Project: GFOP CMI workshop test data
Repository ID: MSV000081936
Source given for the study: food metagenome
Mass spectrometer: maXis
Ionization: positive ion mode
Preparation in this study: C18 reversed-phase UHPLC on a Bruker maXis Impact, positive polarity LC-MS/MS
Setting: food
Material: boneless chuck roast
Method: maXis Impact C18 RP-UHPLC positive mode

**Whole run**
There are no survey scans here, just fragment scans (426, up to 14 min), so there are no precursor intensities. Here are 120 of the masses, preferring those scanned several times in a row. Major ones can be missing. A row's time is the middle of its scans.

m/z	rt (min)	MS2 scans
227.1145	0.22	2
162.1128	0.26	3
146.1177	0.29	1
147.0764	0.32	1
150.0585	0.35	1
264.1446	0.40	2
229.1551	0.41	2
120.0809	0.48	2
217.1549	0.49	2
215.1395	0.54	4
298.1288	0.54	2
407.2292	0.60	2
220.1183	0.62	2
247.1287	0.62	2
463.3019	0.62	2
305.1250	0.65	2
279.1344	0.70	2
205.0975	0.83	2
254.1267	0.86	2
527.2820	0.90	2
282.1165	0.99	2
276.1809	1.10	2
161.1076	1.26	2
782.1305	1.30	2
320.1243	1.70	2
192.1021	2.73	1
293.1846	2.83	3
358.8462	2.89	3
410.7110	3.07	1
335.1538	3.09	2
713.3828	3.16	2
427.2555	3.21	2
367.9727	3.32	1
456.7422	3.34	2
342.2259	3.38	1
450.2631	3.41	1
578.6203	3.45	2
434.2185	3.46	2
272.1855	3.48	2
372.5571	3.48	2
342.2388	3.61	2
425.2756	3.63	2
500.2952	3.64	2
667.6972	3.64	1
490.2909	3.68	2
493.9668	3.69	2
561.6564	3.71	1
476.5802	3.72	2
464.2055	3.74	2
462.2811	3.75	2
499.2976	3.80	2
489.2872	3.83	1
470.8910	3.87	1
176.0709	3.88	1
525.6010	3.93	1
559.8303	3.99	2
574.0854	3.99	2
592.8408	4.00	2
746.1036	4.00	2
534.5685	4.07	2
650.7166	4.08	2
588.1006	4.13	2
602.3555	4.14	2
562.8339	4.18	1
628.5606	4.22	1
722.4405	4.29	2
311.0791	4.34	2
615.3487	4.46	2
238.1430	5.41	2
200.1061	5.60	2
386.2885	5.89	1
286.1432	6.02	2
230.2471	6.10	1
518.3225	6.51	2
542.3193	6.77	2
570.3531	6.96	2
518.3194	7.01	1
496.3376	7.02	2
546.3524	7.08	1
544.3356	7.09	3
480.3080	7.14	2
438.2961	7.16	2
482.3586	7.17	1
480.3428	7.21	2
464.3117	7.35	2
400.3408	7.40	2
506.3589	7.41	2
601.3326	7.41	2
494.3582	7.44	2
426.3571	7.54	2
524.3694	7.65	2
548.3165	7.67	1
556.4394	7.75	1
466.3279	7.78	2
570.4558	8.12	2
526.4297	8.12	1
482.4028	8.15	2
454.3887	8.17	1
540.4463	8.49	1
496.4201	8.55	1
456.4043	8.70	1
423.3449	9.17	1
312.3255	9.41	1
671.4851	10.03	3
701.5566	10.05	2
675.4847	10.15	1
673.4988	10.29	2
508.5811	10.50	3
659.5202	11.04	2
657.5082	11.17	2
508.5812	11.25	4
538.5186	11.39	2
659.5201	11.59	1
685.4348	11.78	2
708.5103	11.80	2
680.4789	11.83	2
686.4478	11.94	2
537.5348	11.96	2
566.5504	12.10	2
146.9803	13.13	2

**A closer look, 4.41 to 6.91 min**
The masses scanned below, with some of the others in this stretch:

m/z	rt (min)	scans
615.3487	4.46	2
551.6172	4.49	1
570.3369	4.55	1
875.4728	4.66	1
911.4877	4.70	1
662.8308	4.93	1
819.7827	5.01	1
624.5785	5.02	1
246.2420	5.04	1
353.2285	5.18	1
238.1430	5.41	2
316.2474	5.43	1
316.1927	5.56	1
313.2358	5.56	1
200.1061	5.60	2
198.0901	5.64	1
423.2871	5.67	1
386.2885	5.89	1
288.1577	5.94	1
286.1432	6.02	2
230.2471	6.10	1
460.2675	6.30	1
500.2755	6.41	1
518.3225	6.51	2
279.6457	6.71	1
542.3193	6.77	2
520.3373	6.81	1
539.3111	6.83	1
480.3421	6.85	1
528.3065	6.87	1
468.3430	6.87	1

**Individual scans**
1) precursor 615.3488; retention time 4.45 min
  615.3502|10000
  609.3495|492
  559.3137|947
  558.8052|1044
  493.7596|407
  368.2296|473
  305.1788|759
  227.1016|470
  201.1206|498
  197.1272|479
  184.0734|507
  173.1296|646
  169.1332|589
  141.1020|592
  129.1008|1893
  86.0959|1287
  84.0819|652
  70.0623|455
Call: Low-mass fragments fit 86.0959 C5H12N+, 84.0819 C5H10N+. Commonly read as 84.0819 (lysine or pipecolate immonium), though other structures fit. No confident formula. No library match.

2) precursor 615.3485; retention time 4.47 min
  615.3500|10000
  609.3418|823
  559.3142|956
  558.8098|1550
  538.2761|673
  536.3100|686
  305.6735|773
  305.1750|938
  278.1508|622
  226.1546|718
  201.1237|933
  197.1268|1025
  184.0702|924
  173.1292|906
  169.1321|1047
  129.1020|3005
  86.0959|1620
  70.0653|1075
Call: Low-mass fragments fit 86.0959 C5H12N+, 70.0653 C4H8N+. Commonly read as 86.0959 (leucine or isoleucine immonium), 70.0653 (proline immonium), though other structures fit. No confident formula. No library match.

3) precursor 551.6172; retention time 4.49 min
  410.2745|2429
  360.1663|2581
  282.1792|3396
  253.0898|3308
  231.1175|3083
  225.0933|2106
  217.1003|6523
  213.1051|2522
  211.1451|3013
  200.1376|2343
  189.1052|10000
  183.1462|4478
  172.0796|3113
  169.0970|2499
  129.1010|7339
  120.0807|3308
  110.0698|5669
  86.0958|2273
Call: Low-mass fragments fit 120.0807 C8H10N+, 86.0958 C5H12N+. Commonly read as 120.0807 (phenylalanine immonium), 86.0958 (leucine or isoleucine immonium), though other structures fit. No confident formula. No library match.

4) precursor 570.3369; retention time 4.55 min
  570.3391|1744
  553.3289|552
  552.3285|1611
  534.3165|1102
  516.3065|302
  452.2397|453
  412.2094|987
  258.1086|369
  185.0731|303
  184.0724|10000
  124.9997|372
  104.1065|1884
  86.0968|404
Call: Tentatively the lipid LPC 18:1;O3 (C26H52NO10P, [M+H]+). Estimated probability 0.92.
Peak formulas, by exact mass: 570.3391 = C26H53NO10P+ precursor; 552.3285 = C26H51NO9P+ (loss of H2O); 534.3165 = C26H49NO8P+ (loss of 2 H2O); 452.2397 = C20H39NO8P+ (loss of C6H14O2); 412.2094 = C17H35NO8P+ (loss of C9H18O2); 184.0724 = C5H15NO4P+; 104.1065 = C5H14NO+; 86.0968 = C5H12N+

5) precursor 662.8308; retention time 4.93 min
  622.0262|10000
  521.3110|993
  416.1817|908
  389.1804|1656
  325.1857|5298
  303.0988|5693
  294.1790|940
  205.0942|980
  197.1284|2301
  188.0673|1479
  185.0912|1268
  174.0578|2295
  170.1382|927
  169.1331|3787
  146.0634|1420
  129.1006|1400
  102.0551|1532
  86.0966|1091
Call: Low-mass fragments fit 102.0551 C4H8NO2+, 86.0966 C5H12N+. No confident formula. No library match.

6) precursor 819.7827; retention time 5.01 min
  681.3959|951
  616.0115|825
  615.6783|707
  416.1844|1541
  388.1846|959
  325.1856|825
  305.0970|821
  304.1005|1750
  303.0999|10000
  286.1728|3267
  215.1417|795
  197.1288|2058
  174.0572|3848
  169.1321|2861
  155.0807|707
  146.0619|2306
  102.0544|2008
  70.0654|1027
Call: Low-mass fragments fit 102.0544 C4H8NO2+, 70.0654 C4H8N+. No confident formula. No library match.

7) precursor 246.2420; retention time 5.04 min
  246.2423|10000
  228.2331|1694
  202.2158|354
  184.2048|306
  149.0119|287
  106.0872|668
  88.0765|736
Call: The ion is C14H32NO2+. Estimated probability 1.00.
Peak formulas, by exact mass: 246.2423 = C14H32NO2+ precursor; 228.2331 = C14H30NO+ (loss of H2O); 202.2158 = C12H28NO+ (loss of C2H4O); 184.2048 = C12H26N+ (loss of C2H6O2)

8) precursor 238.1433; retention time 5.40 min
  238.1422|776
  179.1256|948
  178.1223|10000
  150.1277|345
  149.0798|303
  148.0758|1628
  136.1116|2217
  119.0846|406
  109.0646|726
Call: C13H20NO3+; most likely C13H19NO3 as [M+H]+. No structure assigned. Estimated probability 0.86.
Peak formulas, by exact mass: 238.1422 = C13H20NO3+ precursor; 178.1223 = C11H16NO+ (loss of C2H4O2); 148.0758 = C9H10NO+ (loss of C4H10O2); 136.1116 = C9H14N+ (loss of C4H6O3); 119.0846 = C9H11+ (loss of C4H9NO3); 109.0646 = C7H9O+ (loss of C6H11NO2)

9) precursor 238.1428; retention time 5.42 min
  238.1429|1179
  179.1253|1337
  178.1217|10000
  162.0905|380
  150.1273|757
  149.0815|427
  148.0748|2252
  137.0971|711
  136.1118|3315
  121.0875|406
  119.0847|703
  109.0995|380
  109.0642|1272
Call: C13H20NO3+; most likely C13H19NO3 as [M+H]+. No structure assigned. Estimated probability 0.85.
Peak formulas, by exact mass: 238.1429 = C13H20NO3+ precursor; 178.1217 = C11H16NO+ (loss of C2H4O2); 150.1273 = C10H16N+ (loss of C3H4O3); 148.0748 = C9H10NO+ (loss of C4H10O2); 137.0971 = C9H13O+ (loss of C4H7NO2); 136.1118 = C9H14N+ (loss of C4H6O3); 119.0847 = C9H11+ (loss of C4H9NO3); 109.0642 = C7H9O+ (loss of C6H11NO2)

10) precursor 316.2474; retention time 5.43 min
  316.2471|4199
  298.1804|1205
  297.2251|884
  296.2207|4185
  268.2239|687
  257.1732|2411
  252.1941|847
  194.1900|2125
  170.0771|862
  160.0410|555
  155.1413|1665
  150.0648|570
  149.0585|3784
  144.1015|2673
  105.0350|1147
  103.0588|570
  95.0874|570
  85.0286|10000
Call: CAR 10:0, C17H33NO4, [M+H]+; acylcarnitine by its class-specific fragments.
Peak formulas, by exact mass: 316.2471 = C17H34NO4+ precursor; 257.1732 = C14H25O4+ (loss of C3H9N); 252.1941 = C15H26NO2+; 194.1900 = C13H24N+ (loss of C4H10O4); 149.0585 = C9H9O2+; 144.1015 = C7H14NO2+ (loss of C10H20O2); 85.0286 = C4H5O2+

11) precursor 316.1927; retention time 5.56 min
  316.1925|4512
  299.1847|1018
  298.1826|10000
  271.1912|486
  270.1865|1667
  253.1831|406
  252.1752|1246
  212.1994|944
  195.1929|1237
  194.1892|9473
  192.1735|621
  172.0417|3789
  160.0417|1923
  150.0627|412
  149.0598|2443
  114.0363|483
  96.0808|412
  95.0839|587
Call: Neutral losses: H2O to 298.1826, CH2O2 to 270.1865. Ranked ion formulas (unconfirmed): C16H30NO3S+, score 0.81. If right, neutral C16H29NO3S, [M+H]+. Under C16H30NO3S+: peaks explained: 298.1826 C16H28NO2S+, 270.1865 C15H28NOS+, 212.1994 C13H26NO+, 194.1892 C13H24N+, 192.1735 C13H22N+, 172.0417 C7H10NO2S+, 160.0417 C6H10NO2S+, 149.0598 C9H9O2+, 114.0363 C5H8NS+, 96.0808 C6H10N+. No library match.

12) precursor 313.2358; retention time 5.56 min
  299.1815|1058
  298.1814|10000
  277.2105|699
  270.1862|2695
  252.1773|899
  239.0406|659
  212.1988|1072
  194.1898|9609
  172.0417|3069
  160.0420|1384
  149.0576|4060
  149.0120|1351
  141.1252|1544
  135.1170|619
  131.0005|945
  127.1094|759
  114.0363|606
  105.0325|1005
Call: Best ion formula, uncertain: C18H33O4+. The call may need more than this one scan. Some main peaks are unassigned, so the spectrum may be mixed.

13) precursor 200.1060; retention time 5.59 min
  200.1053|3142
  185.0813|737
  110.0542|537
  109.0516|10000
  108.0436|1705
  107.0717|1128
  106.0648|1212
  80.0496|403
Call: [M+H]+ of C13H13NO; a weak lead is 3-(4-methylanilino)phenol, Cc1ccc(Nc2cccc(O)c2)cc1 or something close to it. Estimated probability 0.50. Likely class: Benzene and substituted derivatives.
Peak formulas, by exact mass: 200.1053 = C13H14NO+ precursor; 108.0436 = C6H6NO+ (loss of C7H8); 106.0648 = C7H8N+ (loss of C6H6O); 80.0496 = C5H6N+ (loss of C8H8O)

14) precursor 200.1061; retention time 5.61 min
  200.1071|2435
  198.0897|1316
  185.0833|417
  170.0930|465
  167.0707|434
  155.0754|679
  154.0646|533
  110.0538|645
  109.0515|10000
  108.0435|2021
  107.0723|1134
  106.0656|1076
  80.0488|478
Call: C13H14NO+; most likely C13H13NO as [M+H]+. No structure assigned. Estimated probability 0.99.
Candidates for C13H13NO [M+H]+, with the chance of each: 4-(2-methylanilino)phenol, Cc1ccccc1Nc1ccc(O)cc1 (0.21); something else (0.79)
Peak formulas, by exact mass: 200.1071 = C13H14NO+ precursor; 154.0646 = C11H8N+ (loss of C2H6O); 108.0435 = C6H6NO+ (loss of C7H8); 106.0656 = C7H8N+ (loss of C6H6O); 80.0488 = C5H6N+ (loss of C8H8O)

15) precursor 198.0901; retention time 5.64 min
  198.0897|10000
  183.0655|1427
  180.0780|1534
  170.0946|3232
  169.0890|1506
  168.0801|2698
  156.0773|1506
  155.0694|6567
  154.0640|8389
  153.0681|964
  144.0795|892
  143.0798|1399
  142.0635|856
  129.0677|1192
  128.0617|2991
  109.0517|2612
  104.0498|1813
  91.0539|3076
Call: The ion is C13H12NO+. Estimated probability 0.99.
Peak formulas, by exact mass: 198.0897 = C13H12NO+ precursor; 168.0801 = C12H10N+ (loss of CH2O); 154.0640 = C11H8N+ (loss of C2H4O); 144.0795 = C10H10N+ (loss of C3H2O); 104.0498 = C7H6N+ (loss of C6H6O); 91.0539 = C7H7+ (loss of C6H5NO)

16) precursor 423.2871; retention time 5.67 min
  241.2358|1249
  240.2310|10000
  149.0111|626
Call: [M+H]+ of C20H42N2O5S; probably CCCCCCCCCCCC(=O)NCCC[N+](C)(C)CC(O)CS(=O)(=O)[O-] or a near isomer. Estimated probability 0.76.
Peak formulas, by exact mass: 240.2310 = C15H30NO+ (loss of C5H13NO4S)

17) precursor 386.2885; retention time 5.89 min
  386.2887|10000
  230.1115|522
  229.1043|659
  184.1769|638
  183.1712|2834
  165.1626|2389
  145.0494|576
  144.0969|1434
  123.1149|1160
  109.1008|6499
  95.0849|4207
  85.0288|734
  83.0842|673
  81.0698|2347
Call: The ion is C21H40NO5+. Estimated probability 1.00.
Peak formulas, by exact mass: 386.2887 = C21H40NO5+ precursor; 165.1626 = C12H21+; 145.0494 = C6H9O4+; 109.1008 = C8H13+; 95.0849 = C7H11+; 85.0288 = C4H5O2+; 83.0842 = C6H11+; 81.0698 = C6H9+

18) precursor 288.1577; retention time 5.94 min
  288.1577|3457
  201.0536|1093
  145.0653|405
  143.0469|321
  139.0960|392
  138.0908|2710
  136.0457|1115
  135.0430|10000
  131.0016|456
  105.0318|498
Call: Neutral formula C17H21NO3 ([M+H]+); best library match Piperanine, SMILES O=C(C=CCCc1ccc2c(c1)OCO2)N1CCCCC1. A positional isomer or stereoisomer could give the same spectrum.
Peak formulas, by exact mass: 288.1577 = C17H22NO3+ precursor; 138.0908 = C8H12NO+ (piece *C=CC(=O)N1CCCCC1); 135.0430 = C8H7O2+ methylenedioxybenzyl or methoxybenzoyl

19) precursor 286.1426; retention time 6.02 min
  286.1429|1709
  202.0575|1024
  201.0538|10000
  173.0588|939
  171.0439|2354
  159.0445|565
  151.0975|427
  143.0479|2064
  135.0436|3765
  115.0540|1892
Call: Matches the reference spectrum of Piperine. Formula C17H19NO3, ion [M+H]+, structure O=C(C=CC=Cc1ccc2c(c1)OCO2)N1CCCCC1. Isomers are not excluded.
Peak formulas, by exact mass: 286.1429 = C17H20NO3+ precursor; 201.0538 = C12H9O3+ (piece *C(=O)C=CC=Cc1ccc2c(c1)OCO2); 173.0588 = C11H9O2+ (piece *C=CC=Cc1ccc2c(c1)OCO2); 171.0439 = C11H7O2+ (loss of C6H13NO); 159.0445 = C10H7O2+ (loss of C7H13NO); 143.0479 = C10H7O+ (loss of C7H13NO2); 135.0436 = C8H7O2+ (loss of C9H13NO); 115.0540 = C9H7+ (loss of C8H13NO3)

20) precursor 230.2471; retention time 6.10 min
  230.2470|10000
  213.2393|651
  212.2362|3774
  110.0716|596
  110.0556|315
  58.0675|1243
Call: C14H32NO+; most likely C14H31NO as [M+H]+. No structure assigned. Estimated probability 0.91.
Candidates for C14H31NO [M+H]+, with the chance of each: 12-(dimethylamino)dodecan-6-ol, CCCCCC(O)CCCCCCN(C)C (0.22); 1-(undecylamino)propan-2-ol, CCCCCCCCCCCNCC(C)O (0.05); CCCCCCCCC(CN(C)C)C(C)O (in silico) (0.03); something else (0.70)
Peak formulas, by exact mass: 230.2470 = C14H32NO+ precursor; 212.2362 = C14H30N+ (loss of H2O)

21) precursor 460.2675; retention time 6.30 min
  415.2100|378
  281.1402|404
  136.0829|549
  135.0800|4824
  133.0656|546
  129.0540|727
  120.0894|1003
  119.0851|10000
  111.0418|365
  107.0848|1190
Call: No confident formula. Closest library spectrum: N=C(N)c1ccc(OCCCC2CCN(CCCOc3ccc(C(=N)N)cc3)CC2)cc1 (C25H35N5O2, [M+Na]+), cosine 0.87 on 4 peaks; too weak to name it.

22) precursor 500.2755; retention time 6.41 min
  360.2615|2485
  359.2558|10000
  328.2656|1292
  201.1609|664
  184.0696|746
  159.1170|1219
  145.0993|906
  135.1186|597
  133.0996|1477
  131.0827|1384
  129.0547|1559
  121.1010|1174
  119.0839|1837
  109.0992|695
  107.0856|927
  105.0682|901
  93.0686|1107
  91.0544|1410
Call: The ion is C25H43NO7P+. Estimated probability 1.00.
Peak formulas, by exact mass: 359.2558 = C23H35O3+ (loss of C2H8NO4P); 328.2656 = C22H34NO+ (loss of C3H9O6P); 159.1170 = C12H15+; 133.0996 = C10H13+; 129.0547 = C6H9O3+; 121.1010 = C9H13+; 107.0856 = C8H11+; 93.0686 = C7H9+; 91.0544 = C7H7+

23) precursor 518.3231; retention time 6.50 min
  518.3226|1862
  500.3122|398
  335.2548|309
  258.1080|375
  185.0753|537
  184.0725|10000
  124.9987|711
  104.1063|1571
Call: LPC 18:3, C26H48NO7P, [M+H]+; lysophosphatidylcholine by its class-specific fragments. Double-bond position and branching are not determined.
Peak formulas, by exact mass: 518.3226 = C26H49NO7P+ precursor; 184.0725 = C5H15NO4P+; 124.9987 = C2H6O4P+; 104.1063 = C5H14NO+

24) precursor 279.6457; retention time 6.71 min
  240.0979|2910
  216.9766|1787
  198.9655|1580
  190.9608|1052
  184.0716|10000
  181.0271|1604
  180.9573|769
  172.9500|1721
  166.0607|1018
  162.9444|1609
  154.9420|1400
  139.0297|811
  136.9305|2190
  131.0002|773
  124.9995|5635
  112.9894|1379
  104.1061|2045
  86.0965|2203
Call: No confident formula. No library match.

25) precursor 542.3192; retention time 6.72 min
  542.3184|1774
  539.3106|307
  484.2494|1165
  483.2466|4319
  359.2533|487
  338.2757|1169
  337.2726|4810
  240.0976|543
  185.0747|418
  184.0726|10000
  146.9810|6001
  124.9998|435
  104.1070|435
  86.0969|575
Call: Best ion formula, uncertain: C26H50NNaO7P+. Estimated probability 0.87.
Peak formulas, by exact mass: 542.3184 = C26H50NNaO7P+ precursor; 483.2466 = C23H41NaO7P+ (loss of C3H9N); 359.2533 = C21H36NaO3+ (loss of C5H14NO4P); 146.9810 = C2H5NaO4P+; 104.1070 = C5H14NO+; 86.0969 = C5H12N+

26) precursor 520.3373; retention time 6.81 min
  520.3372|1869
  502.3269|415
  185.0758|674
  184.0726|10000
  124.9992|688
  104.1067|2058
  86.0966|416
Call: Fragments are those of a lysophosphatidylcholine. Mass fits LPC 18:2, C26H50NO7P, as [M+H]+. The chain is known only by its carbons and double bonds.
Peak formulas, by exact mass: 520.3372 = C26H51NO7P+ precursor; 502.3269 = C26H49NO6P+ (loss of H2O); 184.0726 = C5H15NO4P+; 124.9992 = C2H6O4P+; 104.1067 = C5H14NO+; 86.0966 = C5H12N+

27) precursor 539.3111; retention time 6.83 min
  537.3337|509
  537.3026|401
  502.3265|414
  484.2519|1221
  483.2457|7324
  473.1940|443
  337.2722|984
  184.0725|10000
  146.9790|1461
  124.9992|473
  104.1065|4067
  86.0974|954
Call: Low-mass fragments fit 104.1065 C5H14NO+, 86.0974 C5H12N+. Commonly read as 104.1065 (choline), though other structures fit. No confident formula. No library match.

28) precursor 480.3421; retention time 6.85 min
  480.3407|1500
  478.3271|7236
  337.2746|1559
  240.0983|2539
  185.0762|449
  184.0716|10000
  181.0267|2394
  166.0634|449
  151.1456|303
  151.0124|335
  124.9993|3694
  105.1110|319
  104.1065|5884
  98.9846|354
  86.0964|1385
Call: C24H51NO6P+; most likely C24H50NO6P as [M+H]+. No structure assigned. Estimated probability 0.96.
Peak formulas, by exact mass: 480.3407 = C24H51NO6P+ precursor; 337.2746 = C21H37O3+; 240.0983 = C8H19NO5P+; 184.0716 = C5H15NO4P+; 166.0634 = C5H13NO3P+; 124.9993 = C2H6O4P+; 104.1065 = C5H14NO+; 86.0964 = C5H12N+

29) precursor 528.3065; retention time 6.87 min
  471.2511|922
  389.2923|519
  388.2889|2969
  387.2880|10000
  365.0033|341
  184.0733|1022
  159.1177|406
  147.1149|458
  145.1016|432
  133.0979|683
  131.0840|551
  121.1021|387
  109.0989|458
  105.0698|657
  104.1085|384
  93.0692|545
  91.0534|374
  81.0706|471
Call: The ion is C27H47NO7P+. Estimated probability 1.00.
Peak formulas, by exact mass: 471.2511 = C24H40O7P+ (loss of C3H7N); 387.2880 = C25H39O3+ (loss of C2H8NO4P); 184.0733 = C5H15NO4P+; 159.1177 = C12H15+; 145.1016 = C11H13+; 131.0840 = C10H11+; 105.0698 = C8H9+; 93.0692 = C7H9+; 81.0706 = C6H9+

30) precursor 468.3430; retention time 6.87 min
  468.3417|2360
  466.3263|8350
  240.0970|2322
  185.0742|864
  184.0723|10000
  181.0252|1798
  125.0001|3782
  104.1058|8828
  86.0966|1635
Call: Tentatively the lipid LPC O-15:0 (C23H50NO6P, [M+H]+). Estimated probability 0.61.
Peak formulas, by exact mass: 468.3417 = C23H51NO6P+ precursor; 184.0723 = C5H15NO4P+; 181.0252 = C5H10O5P+; 125.0001 = C2H6O4P+; 104.1058 = C5H14NO+; 86.0966 = C5H12N+

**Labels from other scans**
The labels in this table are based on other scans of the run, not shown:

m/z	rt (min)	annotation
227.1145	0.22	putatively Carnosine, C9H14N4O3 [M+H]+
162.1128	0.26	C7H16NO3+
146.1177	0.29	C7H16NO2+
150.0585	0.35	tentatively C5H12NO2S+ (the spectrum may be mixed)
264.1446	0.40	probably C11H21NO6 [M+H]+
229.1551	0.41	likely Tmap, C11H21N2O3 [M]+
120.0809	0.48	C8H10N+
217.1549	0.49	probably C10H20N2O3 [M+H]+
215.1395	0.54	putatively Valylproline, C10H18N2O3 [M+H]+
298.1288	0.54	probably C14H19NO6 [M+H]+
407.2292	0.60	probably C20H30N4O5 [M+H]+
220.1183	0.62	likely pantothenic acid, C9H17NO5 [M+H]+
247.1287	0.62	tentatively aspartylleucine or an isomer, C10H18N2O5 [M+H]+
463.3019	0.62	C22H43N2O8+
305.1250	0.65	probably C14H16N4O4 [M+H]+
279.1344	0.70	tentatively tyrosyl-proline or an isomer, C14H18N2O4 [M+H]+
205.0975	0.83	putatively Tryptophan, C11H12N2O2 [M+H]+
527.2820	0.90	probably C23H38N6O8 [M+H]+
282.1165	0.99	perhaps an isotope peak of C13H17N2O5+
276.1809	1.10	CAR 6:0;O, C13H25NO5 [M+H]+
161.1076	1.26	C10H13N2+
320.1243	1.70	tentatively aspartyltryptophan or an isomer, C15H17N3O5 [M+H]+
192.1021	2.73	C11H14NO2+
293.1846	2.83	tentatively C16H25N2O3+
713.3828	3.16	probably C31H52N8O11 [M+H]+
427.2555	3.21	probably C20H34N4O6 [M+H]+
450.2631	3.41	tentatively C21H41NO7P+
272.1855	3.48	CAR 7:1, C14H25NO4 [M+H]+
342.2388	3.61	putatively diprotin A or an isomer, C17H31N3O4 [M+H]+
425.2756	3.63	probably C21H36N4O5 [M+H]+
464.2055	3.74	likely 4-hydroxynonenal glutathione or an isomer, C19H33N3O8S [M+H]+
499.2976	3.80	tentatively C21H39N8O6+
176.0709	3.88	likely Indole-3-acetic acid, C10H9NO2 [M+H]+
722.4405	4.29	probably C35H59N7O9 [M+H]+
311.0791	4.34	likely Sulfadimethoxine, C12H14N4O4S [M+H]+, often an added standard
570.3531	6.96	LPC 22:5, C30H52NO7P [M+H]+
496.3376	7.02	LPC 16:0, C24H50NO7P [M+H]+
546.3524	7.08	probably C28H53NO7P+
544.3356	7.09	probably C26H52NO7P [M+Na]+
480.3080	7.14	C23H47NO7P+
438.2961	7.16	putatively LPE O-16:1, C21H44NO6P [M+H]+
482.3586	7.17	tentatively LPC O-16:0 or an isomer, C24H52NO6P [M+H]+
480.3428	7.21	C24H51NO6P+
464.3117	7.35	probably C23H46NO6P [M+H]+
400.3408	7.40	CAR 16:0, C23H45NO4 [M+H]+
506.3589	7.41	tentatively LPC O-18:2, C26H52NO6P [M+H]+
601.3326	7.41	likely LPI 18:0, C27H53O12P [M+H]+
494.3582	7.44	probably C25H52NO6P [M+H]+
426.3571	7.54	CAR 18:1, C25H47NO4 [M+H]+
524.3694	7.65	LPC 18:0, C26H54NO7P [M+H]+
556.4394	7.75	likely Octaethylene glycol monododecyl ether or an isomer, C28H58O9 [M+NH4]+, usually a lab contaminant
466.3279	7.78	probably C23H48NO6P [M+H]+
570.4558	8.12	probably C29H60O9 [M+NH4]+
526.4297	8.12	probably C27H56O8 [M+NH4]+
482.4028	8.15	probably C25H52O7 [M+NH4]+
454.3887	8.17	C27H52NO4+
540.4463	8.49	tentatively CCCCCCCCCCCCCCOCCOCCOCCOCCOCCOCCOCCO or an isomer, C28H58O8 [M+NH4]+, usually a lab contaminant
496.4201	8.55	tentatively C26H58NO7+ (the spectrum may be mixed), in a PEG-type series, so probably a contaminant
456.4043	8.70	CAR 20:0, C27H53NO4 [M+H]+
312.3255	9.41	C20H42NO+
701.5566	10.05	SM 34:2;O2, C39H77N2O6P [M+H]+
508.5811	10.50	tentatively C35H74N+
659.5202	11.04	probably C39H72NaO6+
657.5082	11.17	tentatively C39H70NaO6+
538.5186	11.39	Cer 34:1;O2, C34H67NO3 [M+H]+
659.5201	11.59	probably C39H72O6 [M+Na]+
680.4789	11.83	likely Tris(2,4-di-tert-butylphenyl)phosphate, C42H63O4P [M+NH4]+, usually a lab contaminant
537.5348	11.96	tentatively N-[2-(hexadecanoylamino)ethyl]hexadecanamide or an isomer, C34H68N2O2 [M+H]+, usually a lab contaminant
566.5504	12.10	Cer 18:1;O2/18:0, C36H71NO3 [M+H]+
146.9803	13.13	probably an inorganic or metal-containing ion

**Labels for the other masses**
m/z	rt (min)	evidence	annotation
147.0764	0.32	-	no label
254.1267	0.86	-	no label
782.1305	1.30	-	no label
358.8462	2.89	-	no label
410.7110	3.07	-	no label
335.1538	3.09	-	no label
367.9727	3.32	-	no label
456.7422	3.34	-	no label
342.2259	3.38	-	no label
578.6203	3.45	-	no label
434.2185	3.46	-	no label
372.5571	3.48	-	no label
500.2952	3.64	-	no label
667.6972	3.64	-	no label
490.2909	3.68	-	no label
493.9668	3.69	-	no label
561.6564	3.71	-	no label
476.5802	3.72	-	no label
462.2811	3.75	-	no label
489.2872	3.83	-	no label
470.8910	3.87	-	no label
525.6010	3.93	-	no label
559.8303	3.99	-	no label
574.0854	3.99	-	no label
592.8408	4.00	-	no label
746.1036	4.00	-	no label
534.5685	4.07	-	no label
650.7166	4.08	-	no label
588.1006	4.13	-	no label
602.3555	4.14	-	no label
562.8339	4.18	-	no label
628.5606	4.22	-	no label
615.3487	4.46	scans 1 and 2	no label
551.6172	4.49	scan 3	no label
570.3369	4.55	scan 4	tentatively LPC 18:1;O3, C26H52NO10P [M+H]+
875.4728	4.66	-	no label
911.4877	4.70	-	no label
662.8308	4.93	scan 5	no label
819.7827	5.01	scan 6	no label
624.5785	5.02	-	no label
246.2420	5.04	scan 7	C14H32NO2+
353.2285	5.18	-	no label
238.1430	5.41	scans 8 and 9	probably C13H19NO3 [M+H]+
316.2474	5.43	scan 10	CAR 10:0, C17H33NO4 [M+H]+
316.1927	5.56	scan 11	no label
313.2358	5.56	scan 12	tentatively C18H33O4+ (the spectrum may be mixed)
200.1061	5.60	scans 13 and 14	tentatively 3-(4-methylanilino)phenol or an isomer, C13H13NO [M+H]+
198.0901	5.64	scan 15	C13H12NO+
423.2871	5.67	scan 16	likely CCCCCCCCCCCC(=O)NCCC[N+](C)(C)CC(O)CS(=O)(=O)[O-] or an isomer, C20H42N2O5S [M+H]+, usually a lab contaminant
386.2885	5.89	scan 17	C21H40NO5+
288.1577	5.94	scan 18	putatively Piperanine, C17H21NO3 [M+H]+
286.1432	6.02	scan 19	putatively Piperine, C17H19NO3 [M+H]+
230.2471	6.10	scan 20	probably C14H31NO [M+H]+
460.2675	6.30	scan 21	no label
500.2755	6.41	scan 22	C25H43NO7P+
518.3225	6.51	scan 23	LPC 18:3, C26H48NO7P [M+H]+
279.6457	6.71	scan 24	no label
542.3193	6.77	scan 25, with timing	probably [M+Na]+ of the molecule that gives 520.3373 (LPC 18:2)
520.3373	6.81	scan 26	LPC 18:2, C26H50NO7P [M+H]+
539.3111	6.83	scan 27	no label
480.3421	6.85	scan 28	probably C24H50NO6P [M+H]+
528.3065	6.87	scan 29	C27H47NO7P+
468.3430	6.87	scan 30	tentatively LPC O-15:0, C23H50NO6P [M+H]+
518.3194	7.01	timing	probably [M+Na]+ of the molecule that gives 496.3376 (LPC 16:0)
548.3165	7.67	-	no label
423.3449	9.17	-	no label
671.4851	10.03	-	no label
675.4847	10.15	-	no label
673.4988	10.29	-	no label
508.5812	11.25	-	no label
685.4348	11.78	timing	probably [M+Na]+ of the molecule that gives 680.4789 (likely Tris(2,4-di-tert-butylphenyl)phosphate), usually a lab contaminant
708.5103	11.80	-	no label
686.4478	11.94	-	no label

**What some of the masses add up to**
- At 6.81 min, 2 masses probably come from one molecule, LPC 18:2 (C26H50NO7P): 520.3373 [M+H]+ and 542.3193 [M+Na]+.
- At 7.02 min, 2 masses probably come from one molecule, LPC 16:0 (C24H50NO7P): 496.3376 [M+H]+ and 518.3194 [M+Na]+.
- At 11.83 min, 2 masses probably come from one molecule, likely Tris(2,4-di-tert-butylphenyl)phosphate (C42H63O4P), usually a lab contaminant: 680.4789 [M+NH4]+ and 685.4348 [M+Na]+.